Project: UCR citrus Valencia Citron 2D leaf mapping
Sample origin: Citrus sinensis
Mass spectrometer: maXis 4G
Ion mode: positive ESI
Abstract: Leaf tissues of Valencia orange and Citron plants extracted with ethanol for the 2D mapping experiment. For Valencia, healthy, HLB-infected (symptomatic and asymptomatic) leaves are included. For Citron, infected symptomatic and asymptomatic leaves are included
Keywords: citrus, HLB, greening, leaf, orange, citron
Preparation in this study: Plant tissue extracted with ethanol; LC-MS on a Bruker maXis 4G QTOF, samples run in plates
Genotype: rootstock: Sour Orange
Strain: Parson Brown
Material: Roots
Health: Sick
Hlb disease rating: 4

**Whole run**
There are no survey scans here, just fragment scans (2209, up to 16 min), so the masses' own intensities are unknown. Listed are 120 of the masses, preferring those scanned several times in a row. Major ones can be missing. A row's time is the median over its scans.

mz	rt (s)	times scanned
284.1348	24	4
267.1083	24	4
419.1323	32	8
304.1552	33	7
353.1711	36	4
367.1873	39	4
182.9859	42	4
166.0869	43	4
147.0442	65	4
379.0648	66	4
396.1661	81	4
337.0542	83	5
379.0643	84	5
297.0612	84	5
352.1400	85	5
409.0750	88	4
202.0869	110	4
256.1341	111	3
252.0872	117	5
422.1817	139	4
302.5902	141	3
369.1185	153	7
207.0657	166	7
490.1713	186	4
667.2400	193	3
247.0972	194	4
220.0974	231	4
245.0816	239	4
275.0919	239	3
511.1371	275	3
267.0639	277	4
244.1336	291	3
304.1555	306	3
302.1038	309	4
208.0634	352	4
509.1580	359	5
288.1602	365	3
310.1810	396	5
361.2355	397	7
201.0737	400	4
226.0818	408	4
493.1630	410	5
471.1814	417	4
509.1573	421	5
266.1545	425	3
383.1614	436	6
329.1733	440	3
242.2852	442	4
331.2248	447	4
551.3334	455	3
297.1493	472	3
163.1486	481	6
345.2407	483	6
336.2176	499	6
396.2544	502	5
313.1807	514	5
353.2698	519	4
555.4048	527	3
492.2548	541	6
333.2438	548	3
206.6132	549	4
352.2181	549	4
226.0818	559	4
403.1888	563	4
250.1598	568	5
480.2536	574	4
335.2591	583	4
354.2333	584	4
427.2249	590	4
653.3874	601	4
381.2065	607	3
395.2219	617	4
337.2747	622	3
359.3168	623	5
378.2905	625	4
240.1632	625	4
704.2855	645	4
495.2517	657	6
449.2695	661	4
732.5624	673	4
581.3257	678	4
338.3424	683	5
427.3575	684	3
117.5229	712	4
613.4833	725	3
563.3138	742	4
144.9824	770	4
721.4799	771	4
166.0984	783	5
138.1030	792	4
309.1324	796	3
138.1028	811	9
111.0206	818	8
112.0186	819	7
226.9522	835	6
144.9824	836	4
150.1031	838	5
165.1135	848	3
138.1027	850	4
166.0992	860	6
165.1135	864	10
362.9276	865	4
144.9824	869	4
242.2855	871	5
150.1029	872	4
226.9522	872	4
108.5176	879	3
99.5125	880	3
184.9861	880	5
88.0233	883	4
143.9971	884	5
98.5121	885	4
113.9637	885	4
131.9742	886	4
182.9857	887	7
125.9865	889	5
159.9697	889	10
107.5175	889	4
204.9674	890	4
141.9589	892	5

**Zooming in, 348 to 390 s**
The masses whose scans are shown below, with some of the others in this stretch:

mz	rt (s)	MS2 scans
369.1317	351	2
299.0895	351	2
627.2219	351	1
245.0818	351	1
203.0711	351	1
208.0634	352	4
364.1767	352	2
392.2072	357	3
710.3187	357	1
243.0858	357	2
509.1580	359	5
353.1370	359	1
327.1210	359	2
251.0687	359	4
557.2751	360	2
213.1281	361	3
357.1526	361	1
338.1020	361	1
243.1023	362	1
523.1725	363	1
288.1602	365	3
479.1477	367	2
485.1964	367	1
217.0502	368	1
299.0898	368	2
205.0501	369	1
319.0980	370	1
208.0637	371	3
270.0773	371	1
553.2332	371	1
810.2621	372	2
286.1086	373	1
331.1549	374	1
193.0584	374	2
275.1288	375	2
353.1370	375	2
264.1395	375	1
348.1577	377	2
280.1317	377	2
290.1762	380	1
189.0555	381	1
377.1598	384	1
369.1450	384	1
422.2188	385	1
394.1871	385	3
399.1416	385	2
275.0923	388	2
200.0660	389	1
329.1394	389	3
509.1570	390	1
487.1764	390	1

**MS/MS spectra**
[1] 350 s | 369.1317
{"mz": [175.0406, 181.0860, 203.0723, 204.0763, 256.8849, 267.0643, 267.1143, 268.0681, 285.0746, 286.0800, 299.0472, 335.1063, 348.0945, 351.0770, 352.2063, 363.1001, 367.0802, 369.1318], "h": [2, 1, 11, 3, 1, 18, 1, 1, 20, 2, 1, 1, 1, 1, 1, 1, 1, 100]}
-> Ion C19H22NaO6+, likely [M+Na]+ of C19H22O6; structure open. This scan alone may not settle the call. Confidence 0.76.
Peak assignments: m/z 181.0860 C10H13O3+ loss of C9H9NaO3; m/z 267.0643 C14H12NaO4+ loss of C5H10O2; m/z 285.0746 C14H14NaO5+ loss of C5H8O; m/z 369.1318 C19H22NaO6+ precursor
Chance of each structure for C19H22O6 [M+Na]+: CC(C)CC(=O)OC1c2c(ccc3ccc(=O)oc23)OC(C)(C)C1O, p=0.07; CCC(C)C(=O)OC1c2c(ccc3ccc(=O)oc23)OC(C)(C)C1O, p=0.03; other, p=0.90

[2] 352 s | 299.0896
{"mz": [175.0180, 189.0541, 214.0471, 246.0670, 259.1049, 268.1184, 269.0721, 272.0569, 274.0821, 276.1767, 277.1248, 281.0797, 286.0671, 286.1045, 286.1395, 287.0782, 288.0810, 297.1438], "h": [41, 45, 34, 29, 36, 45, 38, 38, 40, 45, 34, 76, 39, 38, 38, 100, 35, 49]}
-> Tentative composition C15H16NaO5+. Some main peaks are unassigned, so the spectrum may be mixed.

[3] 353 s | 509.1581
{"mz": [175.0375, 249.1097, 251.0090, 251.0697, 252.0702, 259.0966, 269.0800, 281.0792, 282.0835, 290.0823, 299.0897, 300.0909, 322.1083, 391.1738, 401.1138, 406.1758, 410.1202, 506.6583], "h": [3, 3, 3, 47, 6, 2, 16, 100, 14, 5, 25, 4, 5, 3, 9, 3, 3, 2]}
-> Ion C29H26NaO7+, likely [M+Na]+ of C29H26O7; structure open. This scan alone may not settle the call. Confidence 0.74.
Peak assignments: m/z 251.0697 C16H11O3+; m/z 281.0792 C15H14NaO4+; m/z 299.0897 C15H16NaO5+

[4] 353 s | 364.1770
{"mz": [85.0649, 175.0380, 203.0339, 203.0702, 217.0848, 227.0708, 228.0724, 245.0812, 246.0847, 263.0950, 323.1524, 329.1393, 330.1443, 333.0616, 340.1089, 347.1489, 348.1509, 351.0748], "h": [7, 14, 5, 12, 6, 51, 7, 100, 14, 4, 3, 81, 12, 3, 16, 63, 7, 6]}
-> Elutes with scan 1, and together they fit one molecule, C19H22O6, as [M+Na]+ there and [M+NH4]+ here. Tentatively CC(C)CC(=O)OC1C(O)c2c(ccc3ccc(=O)oc23)OC1(C)C or a related isomer (C19H22O6, [M+NH4]+). Confidence 0.51. Class: Coumarins and derivatives.
Peak assignments: m/z 85.0649 C5H9O+; m/z 203.0339 C11H7O4+ loss of C8H19NO2; m/z 203.0702 C12H11O3+ loss of C7H15NO3; m/z 245.0812 C14H13O4+ loss of C5H13NO2; m/z 329.1393 C19H21O5+ loss of H2O + NH3; m/z 347.1489 C19H23O6+ loss of NH3
Chance of each structure for C19H22O6 [M+NH4]+: CC(C)CC(=O)OC1C(O)c2c(ccc3ccc(=O)oc23)OC1(C)C, p=0.34; CC(C)CC(=O)OC1c2c(ccc3ccc(=O)oc23)OC(C)(C)C1O, p=0.08; CCC(C)C(=O)OC1C(O)c2c(ccc3ccc(=O)oc23)OC1(C)C, p=0.06; CCC(C)C(=O)OC1c2c(ccc3ccc(=O)oc23)OC(C)(C)C1O, p=0.03; other, p=0.49

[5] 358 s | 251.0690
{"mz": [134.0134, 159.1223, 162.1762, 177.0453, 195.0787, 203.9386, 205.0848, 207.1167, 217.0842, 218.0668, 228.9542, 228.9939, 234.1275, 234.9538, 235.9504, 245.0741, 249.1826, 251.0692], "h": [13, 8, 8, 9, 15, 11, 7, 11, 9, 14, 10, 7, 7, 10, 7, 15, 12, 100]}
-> Composition C14H12NaO3+; not identified further. Another ion of the same compound would help confirm this.

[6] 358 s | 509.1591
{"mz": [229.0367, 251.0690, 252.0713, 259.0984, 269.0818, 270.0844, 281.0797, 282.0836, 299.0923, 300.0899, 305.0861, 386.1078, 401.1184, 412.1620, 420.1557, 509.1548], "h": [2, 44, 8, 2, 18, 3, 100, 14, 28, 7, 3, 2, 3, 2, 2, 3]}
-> Ion C29H26NaO7+, likely [M+Na]+ of C29H26O7; structure open. This scan alone may not settle the call. Confidence 0.86.
Peak assignments: m/z 251.0690 C14H12NaO3+; m/z 269.0818 C16H13O4+; m/z 281.0797 C15H14NaO4+; m/z 299.0923 C17H15O5+; m/z 509.1548 C29H26NaO7+ precursor

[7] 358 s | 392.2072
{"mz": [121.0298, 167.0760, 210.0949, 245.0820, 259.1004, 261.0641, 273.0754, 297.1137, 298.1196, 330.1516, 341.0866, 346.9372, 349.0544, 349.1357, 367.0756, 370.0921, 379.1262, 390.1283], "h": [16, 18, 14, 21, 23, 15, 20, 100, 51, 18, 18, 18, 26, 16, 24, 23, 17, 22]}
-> Ranked ion formulas (unconfirmed): C21H30NO6+, score 0.12. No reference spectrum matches.

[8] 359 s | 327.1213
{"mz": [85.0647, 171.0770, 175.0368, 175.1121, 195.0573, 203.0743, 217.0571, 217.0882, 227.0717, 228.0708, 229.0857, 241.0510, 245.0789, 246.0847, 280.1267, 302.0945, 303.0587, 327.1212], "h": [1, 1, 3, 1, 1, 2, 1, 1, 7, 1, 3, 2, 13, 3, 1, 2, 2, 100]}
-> Tentative composition C17H20NaO5+.

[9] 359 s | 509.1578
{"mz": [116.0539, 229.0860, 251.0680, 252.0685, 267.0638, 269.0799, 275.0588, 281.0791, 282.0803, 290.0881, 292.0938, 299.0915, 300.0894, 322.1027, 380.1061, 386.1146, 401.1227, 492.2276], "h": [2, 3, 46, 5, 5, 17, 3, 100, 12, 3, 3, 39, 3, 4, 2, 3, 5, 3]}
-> Ion C29H26NaO7+, likely [M+Na]+ of C29H26O7; structure open. This scan alone may not settle the call. Confidence 0.83.
Peak assignments: m/z 251.0680 C14H12NaO3+; m/z 267.0638 C14H12NaO4+; m/z 269.0799 C14H14NaO4+; m/z 281.0791 C15H14NaO4+; m/z 299.0915 C17H15O5+

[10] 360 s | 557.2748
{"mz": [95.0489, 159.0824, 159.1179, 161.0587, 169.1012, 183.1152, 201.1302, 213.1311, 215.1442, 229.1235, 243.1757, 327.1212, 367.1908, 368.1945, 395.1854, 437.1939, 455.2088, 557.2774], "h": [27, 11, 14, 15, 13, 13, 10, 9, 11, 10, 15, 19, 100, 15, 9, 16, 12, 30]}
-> By mass alone: 169.1012 C13H13+, 95.0489 C6H7O+. No confident formula. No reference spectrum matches.

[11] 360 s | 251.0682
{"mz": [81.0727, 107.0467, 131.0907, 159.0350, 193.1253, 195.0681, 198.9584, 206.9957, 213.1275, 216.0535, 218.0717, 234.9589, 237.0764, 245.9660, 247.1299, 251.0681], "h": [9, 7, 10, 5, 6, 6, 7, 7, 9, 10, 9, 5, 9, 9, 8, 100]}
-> Tentative composition C14H12NaO3+. Another ion of the same compound would help confirm this.

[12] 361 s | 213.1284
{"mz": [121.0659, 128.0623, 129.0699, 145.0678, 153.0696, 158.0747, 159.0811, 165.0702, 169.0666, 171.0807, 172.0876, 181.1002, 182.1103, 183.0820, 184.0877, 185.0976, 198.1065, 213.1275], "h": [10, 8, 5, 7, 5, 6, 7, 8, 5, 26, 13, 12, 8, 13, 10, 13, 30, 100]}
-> Tentative composition C15H17O+. This scan alone may not settle the call.

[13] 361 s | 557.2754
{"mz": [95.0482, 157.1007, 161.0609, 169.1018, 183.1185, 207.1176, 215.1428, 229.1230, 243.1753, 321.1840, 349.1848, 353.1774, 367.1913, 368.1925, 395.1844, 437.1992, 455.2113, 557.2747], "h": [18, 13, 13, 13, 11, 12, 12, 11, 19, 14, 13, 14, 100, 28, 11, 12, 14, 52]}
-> Tentative composition C31H41O9+. Confidence 0.58.
Peak assignments: m/z 157.1007 C12H13+; m/z 161.0609 C10H9O2+; m/z 169.1018 C13H13+; m/z 207.1176 C16H15+; m/z 215.1428 C15H19O+; m/z 229.1230 C15H17O2+; m/z 243.1753 C17H23O+; m/z 367.1913 C23H27O4+ loss of C8H14O5; m/z 395.1844 C24H27O5+ loss of C7H14O4; m/z 557.2747 C31H41O9+ precursor

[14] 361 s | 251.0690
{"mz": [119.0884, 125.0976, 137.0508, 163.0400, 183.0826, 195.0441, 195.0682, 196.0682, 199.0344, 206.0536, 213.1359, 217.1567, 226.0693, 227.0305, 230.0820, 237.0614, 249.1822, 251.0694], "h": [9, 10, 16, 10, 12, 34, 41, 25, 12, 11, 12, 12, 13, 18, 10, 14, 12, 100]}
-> Composition C14H12NaO3+; not identified further. Another ion of the same compound would help confirm this. Some main peaks are unassigned, so the spectrum may be mixed.

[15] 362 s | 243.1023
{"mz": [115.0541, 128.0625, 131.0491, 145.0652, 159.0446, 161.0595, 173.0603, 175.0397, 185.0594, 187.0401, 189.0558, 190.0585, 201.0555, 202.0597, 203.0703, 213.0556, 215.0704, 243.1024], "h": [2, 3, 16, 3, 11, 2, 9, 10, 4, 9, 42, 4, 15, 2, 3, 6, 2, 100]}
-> Composition C15H15O3+; not identified further. Confidence 1.00. Class: Coumarins and derivatives.
Peak assignments: m/z 115.0541 C9H7+ loss of C6H8O3; m/z 131.0491 C9H7O+ loss of C6H8O2; m/z 145.0652 C10H9O+ loss of C5H6O2; m/z 159.0446 C10H7O2+ loss of C5H8O; m/z 161.0595 C10H9O2+ loss of C5H6O; m/z 173.0603 C11H9O2+ loss of C4H6O; m/z 175.0397 C10H7O3+ loss of C5H8; m/z 185.0594 C12H9O2+ loss of C3H6O; m/z 187.0401 C11H7O3+ loss of C4H8; m/z 189.0558 C11H9O3+ loss of C4H6; m/z 201.0555 C12H9O3+ loss of C3H6; m/z 203.0703 C12H11O3+ loss of C3H4; m/z 213.0556 C13H9O3+ loss of C2H6; m/z 215.0704 C13H11O3+ loss of C2H4; m/z 243.1024 C15H15O3+ precursor

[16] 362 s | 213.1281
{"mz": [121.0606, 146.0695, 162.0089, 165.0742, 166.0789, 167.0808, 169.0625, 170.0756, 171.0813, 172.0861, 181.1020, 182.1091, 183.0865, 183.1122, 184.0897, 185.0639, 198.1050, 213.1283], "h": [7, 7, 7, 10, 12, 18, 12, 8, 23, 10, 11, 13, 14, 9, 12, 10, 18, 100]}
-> Composition C15H17O+; not identified further. This scan alone may not settle the call.

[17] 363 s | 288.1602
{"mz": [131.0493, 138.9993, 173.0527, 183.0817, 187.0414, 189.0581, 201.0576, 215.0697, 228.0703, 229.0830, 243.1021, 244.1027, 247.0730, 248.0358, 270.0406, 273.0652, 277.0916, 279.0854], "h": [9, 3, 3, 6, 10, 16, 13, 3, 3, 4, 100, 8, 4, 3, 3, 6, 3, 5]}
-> Composition C17H22NO3+; not identified further. This scan alone may not settle the call. Confidence 0.96.
Peak assignments: m/z 131.0493 C9H7O+ loss of C8H15NO2; m/z 183.0817 C13H11O+ loss of C4H11NO2; m/z 243.1021 C15H15O3+ loss of C2H7N

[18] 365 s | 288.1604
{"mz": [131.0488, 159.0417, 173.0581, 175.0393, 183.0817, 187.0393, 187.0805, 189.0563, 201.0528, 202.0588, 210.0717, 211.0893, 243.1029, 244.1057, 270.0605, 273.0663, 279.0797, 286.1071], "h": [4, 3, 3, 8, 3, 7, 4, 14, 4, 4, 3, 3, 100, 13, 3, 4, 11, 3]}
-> Composition C17H22NO3+; not identified further. This scan alone may not settle the call. Confidence 0.97.
Peak assignments: m/z 175.0393 C10H7O3+ loss of C7H15N; m/z 187.0393 C11H7O3+ loss of C6H15N; m/z 243.1029 C15H15O3+ loss of C2H7N

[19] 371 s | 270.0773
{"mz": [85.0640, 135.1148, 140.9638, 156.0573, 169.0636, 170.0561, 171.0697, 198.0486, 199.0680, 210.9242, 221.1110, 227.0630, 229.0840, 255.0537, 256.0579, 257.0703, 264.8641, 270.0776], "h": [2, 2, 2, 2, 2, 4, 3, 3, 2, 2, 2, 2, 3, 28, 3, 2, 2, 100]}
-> Tentative composition C15H12NO4+. This scan alone may not settle the call. Confidence 0.74.
Peak assignments: m/z 255.0537 C14H9NO4+•; m/z 270.0776 C15H12NO4+ precursor

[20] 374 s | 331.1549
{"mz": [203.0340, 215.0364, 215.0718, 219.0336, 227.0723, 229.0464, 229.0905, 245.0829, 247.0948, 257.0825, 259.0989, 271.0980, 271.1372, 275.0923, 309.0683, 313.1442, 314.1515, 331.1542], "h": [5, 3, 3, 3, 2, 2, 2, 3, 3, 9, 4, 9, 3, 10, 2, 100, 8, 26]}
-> Ion C19H23O5+, likely [M+H]+ of C19H22O5; structure open. Confidence 0.95.
Peak assignments: m/z 203.0340 C11H7O4+ loss of C8H16O; m/z 271.0980 C16H15O4+ loss of C3H8O; m/z 275.0923 C15H15O5+ loss of C4H8; m/z 313.1442 C19H21O4+ loss of H2O; m/z 331.1542 C19H23O5+ precursor

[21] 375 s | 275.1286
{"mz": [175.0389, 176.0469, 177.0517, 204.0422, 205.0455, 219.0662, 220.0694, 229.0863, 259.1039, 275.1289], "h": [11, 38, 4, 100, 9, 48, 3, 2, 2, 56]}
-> [M+H]+ of C16H18O4. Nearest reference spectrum O-Methylcedrelopsin, C(C=C(C)C)c1c(OC)c(OC)cc2ccc(=O)oc12; the fit is partial, so an isomer is as likely. Compound class: Phenylpropanoids and polyketides / Coumarins and derivatives.
Peak assignments: m/z 176.0469 C10H8O3+•; m/z 204.0422 C11H8O4+•; m/z 219.0662 C12H11O4+ loss of C4H8; m/z 275.1289 C16H19O4+ precursor

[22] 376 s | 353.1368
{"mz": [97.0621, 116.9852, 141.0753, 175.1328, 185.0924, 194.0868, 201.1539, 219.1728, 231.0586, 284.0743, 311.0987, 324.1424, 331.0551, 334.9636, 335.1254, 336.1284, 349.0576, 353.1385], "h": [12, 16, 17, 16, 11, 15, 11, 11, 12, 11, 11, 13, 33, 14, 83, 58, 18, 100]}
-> Elutes with scan 20, and the two masses fit one molecule, C19H22O5, as [M+H]+ there and [M+Na]+ here. The ion is then C19H22NaO5+.

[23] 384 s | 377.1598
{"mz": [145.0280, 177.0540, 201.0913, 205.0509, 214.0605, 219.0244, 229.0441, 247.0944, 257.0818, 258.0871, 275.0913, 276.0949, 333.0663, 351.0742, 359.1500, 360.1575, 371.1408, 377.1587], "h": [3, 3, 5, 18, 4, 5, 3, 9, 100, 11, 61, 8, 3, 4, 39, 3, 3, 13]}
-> Ion C20H25O7+, likely [M+H]+ of C20H24O7; structure open. Confidence 0.96. Class: Coumarins and derivatives.
Peak assignments: m/z 201.0913 C13H13O2+ loss of C7H12O5; m/z 257.0818 C15H13O4+ loss of C5H12O3; m/z 275.0913 C15H15O5+ loss of C5H10O2; m/z 359.1500 C20H23O6+ loss of H2O; m/z 377.1587 C20H25O7+ precursor

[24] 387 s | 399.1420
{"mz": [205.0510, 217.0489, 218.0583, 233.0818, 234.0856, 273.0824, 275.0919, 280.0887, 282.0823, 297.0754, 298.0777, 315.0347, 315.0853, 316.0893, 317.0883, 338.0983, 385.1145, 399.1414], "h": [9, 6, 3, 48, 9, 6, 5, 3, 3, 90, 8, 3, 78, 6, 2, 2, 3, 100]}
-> Elutes with scan 23, and together they fit one molecule, C20H24O7, as [M+H]+ there and [M+Na]+ here. So this ion is probably C20H24NaO7+.
Peak assignments: m/z 217.0489 C12H9O4+ loss of C8H15NaO3; m/z 233.0818 C13H13O4+ loss of C7H11NaO3; m/z 275.0919 C15H15O5+ loss of C5H9NaO2; m/z 297.0754 C17H13O5+; m/z 315.0853 C15H16NaO6+ loss of C5H8O; m/z 399.1414 C20H24NaO7+ precursor

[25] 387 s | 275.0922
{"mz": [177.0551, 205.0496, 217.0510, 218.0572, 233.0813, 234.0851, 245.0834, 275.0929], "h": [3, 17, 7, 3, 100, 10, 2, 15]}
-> Composition C15H15O5+; not identified further. Confidence 1.00.
Peak assignments: m/z 205.0496 C11H9O4+ loss of C4H6O; m/z 233.0813 C13H13O4+ loss of C2H2O; m/z 275.0929 C15H15O5+ precursor

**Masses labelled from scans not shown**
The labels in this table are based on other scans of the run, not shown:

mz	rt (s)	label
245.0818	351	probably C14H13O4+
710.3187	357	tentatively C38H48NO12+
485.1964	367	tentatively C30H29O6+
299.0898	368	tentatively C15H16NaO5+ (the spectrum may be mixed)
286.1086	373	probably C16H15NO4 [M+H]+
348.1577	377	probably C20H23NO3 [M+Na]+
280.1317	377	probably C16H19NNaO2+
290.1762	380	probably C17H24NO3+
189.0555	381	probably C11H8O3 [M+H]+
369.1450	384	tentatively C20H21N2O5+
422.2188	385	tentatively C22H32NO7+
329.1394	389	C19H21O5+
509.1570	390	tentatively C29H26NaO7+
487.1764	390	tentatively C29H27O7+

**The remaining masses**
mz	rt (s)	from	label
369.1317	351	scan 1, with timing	probably [M+Na]+ of the molecule that gives 364.1767 (C19H22O6)
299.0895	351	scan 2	tentatively C15H16NaO5+ (the spectrum may be mixed)
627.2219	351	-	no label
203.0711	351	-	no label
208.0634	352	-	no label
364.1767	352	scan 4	tentatively CC(C)CC(=O)OC1C(O)c2c(ccc3ccc(=O)oc23)OC1(C)C or an isomer, C19H22O6 [M+NH4]+
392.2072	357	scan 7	no label
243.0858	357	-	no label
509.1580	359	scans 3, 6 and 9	probably C29H26O7 [M+Na]+
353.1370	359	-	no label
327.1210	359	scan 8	tentatively C17H20NaO5+
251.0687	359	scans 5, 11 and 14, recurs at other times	probably C14H12NaO3+ (perhaps background, or a peak's tail)
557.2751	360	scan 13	tentatively C31H41O9+
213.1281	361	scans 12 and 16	tentatively C15H17O+
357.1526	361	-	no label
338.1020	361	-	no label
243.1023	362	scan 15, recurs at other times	C15H15O3+ (perhaps background, or a peak's tail)
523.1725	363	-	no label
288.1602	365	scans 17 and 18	probably C17H22NO3+
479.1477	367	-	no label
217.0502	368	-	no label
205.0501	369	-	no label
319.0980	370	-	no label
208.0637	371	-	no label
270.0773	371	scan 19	tentatively C15H12NO4+
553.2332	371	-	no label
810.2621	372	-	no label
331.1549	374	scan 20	probably C19H22O5 [M+H]+
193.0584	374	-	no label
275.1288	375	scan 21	tentatively O-Methylcedrelopsin or an isomer, C16H18O4 [M+H]+
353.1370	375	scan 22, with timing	probably [M+Na]+ of the molecule that gives 331.1549 (C19H22O5)
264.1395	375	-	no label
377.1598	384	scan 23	probably C20H24O7 [M+H]+
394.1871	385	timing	probably [M+NH4]+ of the molecule that gives 377.1598 (C20H24O7)
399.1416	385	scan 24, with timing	probably [M+Na]+ of the molecule that gives 377.1598 (C20H24O7)
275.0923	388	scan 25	C15H15O5+
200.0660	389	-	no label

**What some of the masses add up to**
- At 352 s, 2 masses probably come from one molecule, tentatively CC(C)CC(=O)OC1C(O)c2c(ccc3ccc(=O)oc23)OC1(C)C or an isomer (C19H22O6): 364.1767 [M+NH4]+ and 369.1317 [M+Na]+.
- At 374 s, 2 masses probably come from one molecule, C19H22O5: 331.1549 [M+H]+ and 353.1370 [M+Na]+.
- At 384 s, 3 masses probably come from one molecule, C20H24O7: 377.1598 [M+H]+, 399.1416 [M+Na]+ and 394.1871 [M+NH4]+.